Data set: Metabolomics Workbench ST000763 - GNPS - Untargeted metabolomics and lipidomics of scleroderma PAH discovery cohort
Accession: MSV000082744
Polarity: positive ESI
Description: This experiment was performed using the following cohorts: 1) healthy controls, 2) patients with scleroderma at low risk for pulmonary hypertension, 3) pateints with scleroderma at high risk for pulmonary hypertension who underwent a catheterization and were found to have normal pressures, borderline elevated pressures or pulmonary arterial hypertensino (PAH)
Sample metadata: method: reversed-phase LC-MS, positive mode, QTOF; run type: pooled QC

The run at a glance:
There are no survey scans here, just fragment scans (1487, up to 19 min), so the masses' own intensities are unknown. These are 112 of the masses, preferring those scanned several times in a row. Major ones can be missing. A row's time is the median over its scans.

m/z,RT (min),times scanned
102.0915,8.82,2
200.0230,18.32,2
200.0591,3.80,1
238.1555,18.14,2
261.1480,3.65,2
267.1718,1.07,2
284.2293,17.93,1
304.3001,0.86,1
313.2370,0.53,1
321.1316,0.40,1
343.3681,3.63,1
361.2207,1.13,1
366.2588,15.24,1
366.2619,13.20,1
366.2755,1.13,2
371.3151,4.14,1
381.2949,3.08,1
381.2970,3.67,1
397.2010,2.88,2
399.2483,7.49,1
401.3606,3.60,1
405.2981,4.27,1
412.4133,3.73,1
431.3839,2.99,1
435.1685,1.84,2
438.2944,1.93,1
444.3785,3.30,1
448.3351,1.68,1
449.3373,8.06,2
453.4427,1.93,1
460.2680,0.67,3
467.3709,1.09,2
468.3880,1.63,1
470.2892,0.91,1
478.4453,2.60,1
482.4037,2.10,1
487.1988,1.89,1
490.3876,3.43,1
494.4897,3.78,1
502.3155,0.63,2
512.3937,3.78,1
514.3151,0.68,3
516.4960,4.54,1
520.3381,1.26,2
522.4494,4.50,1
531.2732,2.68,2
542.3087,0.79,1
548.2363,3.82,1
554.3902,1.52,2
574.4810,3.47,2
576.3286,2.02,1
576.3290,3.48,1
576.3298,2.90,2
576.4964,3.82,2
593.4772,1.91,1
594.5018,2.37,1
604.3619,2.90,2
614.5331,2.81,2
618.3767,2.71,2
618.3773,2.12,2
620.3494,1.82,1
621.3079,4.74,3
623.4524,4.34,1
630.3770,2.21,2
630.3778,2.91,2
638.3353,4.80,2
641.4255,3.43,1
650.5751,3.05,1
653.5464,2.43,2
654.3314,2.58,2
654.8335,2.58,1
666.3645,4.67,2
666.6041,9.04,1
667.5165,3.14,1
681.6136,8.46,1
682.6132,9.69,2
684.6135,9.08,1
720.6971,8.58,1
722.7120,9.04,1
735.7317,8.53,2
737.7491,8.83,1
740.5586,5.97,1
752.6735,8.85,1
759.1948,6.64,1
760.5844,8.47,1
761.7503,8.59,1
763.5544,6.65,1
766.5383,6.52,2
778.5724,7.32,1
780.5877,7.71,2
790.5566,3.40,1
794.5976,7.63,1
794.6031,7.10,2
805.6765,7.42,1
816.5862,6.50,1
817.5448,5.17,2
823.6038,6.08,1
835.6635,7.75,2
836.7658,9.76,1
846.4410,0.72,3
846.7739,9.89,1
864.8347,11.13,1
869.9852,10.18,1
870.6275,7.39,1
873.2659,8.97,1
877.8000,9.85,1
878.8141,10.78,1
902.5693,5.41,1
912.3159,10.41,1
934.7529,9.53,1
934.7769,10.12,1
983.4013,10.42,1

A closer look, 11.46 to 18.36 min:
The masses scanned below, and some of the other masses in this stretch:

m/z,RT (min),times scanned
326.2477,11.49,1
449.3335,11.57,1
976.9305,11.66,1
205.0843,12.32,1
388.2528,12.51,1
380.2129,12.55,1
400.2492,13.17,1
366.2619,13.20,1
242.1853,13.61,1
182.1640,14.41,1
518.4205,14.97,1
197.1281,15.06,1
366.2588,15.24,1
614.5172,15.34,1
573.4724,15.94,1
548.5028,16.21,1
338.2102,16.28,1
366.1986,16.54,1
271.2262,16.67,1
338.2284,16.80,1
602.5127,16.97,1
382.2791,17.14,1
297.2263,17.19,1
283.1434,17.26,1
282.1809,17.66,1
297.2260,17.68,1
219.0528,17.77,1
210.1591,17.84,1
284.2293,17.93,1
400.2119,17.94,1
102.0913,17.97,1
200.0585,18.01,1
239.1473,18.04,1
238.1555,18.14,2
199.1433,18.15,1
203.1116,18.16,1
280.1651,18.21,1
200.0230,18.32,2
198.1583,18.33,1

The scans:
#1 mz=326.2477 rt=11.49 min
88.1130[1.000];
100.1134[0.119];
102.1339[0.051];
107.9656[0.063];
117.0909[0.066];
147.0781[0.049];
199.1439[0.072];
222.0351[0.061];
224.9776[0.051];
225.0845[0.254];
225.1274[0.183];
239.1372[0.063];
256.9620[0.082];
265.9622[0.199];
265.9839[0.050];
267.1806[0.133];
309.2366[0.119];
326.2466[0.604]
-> Tentative composition C22H32NO+. (p = 0.66).
Ranked candidates for C22H31NO [M+H]+: tolterodine, Cc1ccc(O)c(C(CCN(C(C)C)C(C)C)c2ccccc2)c1 (25%) | something else (75%)
Assigned peaks: 88.1130 C5H14N+ | 225.1274 C16H17O+ | 326.2466 C22H32NO+ (precursor)

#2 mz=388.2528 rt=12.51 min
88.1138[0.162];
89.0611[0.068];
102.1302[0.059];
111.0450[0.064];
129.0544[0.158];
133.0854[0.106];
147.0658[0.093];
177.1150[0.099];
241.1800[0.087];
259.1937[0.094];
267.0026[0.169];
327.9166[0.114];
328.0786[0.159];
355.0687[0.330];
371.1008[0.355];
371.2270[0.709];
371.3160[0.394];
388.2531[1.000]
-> Likely Octaethylene glycol, OCCOCCOCCOCCOCCOCCOCCOCCO or a close isomer (C16H34O9, [M+NH4]+).

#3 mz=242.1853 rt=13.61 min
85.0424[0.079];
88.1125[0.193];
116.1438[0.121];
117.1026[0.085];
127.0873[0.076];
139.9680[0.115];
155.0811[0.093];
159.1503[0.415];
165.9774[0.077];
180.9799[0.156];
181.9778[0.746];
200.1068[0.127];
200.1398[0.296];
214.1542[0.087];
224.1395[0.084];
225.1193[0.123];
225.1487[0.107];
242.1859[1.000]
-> Neutral losses: C2H4 to 214.1542, C3H6 to 200.1398. Low-mass fragments fit 159.1503 C8H19N2O+, 127.0873 C6H11N2O+, 117.1026 C5H13N2O+, 116.1438 C7H18N+, 88.1125 C5H14N+. No formula scored well. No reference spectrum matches.

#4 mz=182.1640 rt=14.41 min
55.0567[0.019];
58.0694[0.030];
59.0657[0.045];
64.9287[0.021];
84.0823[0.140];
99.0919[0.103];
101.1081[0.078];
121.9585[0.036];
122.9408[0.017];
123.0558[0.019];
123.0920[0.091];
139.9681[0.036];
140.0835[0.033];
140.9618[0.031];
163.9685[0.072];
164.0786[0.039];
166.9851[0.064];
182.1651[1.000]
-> Tentative composition C10H20N3+. The call may need more than this one scan.

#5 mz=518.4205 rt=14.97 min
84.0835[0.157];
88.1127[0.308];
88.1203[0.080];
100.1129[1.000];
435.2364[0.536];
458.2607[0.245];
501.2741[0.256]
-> Low-mass fragments fit 100.1129 C6H14N+, 88.1127 C5H14N+. No formula scored well. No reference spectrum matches.

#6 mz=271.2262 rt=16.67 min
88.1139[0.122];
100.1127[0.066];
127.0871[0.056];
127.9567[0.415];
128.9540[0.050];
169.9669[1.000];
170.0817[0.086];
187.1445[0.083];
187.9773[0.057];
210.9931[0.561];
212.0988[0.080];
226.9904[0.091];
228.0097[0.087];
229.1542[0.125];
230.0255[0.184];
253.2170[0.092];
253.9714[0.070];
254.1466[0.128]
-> No formula scored well. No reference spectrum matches.

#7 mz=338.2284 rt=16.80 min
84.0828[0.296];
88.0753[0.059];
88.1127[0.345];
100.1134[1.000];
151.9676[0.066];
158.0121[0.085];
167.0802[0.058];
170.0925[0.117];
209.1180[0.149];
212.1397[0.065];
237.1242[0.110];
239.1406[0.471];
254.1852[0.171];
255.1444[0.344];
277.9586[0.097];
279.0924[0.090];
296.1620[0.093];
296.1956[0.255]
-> Low-mass fragments fit 88.1127 C5H14N+, 88.0753 C4H10NO+. No formula scored well. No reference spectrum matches.

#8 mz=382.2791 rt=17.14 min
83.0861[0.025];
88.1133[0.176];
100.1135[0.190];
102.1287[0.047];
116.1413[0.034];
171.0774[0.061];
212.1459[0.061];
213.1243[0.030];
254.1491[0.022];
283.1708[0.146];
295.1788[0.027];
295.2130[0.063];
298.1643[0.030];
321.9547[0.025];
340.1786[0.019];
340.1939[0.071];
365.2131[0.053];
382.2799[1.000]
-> Low-mass fragments fit 102.1287 C6H16N+, 83.0861 C6H11+. No formula scored well. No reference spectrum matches.

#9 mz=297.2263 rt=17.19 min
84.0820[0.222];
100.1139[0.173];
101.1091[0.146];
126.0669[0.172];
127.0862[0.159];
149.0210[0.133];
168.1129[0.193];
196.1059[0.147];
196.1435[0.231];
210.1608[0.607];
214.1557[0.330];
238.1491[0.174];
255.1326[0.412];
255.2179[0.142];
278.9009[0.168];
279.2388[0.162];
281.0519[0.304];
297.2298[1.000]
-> Neutral losses: C2H2O to 255.2179. Low-mass fragments fit 168.1129 C8H14N3O+. No formula scored well. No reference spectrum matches.

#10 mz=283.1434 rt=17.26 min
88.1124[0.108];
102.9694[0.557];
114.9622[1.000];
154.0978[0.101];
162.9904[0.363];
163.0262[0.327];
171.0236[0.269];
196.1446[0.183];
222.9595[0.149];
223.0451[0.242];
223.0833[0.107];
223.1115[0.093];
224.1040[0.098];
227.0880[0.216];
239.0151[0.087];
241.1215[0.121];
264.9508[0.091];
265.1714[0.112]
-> Low-mass fragments fit 88.1124 C5H14N+. No formula scored well. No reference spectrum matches.

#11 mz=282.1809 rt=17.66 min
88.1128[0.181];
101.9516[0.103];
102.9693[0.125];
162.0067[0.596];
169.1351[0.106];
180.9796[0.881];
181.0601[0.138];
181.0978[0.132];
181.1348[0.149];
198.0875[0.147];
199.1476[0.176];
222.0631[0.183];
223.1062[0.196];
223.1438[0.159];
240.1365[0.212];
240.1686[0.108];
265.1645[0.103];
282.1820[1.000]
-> Low-mass fragments fit 88.1128 C5H14N+. No formula scored well. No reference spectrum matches.

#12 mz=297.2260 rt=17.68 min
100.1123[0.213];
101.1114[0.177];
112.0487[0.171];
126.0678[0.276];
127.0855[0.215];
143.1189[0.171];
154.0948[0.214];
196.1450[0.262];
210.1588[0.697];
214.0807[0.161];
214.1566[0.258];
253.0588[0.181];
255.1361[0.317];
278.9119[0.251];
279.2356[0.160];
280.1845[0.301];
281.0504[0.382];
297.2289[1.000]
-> Low-mass fragments fit 143.1189 C7H15N2O+, 100.1123 C6H14N+. No formula scored well. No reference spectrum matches.

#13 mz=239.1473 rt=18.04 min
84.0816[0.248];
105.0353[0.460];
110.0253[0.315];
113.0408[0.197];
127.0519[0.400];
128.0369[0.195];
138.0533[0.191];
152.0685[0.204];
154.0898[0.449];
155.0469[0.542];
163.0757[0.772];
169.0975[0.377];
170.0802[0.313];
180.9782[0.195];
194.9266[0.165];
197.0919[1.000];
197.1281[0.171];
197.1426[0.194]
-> Low-mass fragments fit 84.0816 C5H10N+. No formula scored well. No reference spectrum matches.

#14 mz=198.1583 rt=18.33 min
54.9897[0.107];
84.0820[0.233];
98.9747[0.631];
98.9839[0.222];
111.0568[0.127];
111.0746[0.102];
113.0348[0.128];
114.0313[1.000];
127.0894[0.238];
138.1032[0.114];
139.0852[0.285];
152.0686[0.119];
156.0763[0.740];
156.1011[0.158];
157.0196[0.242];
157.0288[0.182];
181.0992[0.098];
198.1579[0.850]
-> Neutral losses: C3H9N to 139.0852. No formula scored well. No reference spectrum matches.

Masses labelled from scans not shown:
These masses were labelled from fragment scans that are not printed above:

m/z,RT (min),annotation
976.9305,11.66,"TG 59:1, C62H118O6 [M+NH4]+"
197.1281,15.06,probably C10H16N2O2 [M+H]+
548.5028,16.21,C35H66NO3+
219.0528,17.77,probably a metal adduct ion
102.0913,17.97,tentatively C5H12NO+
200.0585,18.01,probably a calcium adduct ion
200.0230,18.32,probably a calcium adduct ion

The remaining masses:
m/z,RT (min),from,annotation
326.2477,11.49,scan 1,tentatively C22H32NO+
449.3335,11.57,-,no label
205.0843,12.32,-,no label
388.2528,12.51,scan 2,"likely Octaethylene glycol or an isomer, C16H34O9 [M+NH4]+, usually a lab contaminant"
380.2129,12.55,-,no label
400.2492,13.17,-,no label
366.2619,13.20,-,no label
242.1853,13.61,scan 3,no label
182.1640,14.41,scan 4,tentatively C10H20N3+
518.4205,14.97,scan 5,no label
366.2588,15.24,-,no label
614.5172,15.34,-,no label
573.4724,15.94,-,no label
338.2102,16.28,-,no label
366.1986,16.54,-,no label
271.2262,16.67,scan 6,no label
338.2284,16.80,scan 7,no label
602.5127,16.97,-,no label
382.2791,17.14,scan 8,no label
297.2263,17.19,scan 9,no label
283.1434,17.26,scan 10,no label
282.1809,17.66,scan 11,no label
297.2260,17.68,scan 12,no label
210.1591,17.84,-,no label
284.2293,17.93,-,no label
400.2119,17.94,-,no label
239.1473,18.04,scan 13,no label
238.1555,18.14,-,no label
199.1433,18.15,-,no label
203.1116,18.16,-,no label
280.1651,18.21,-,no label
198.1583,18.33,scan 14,no label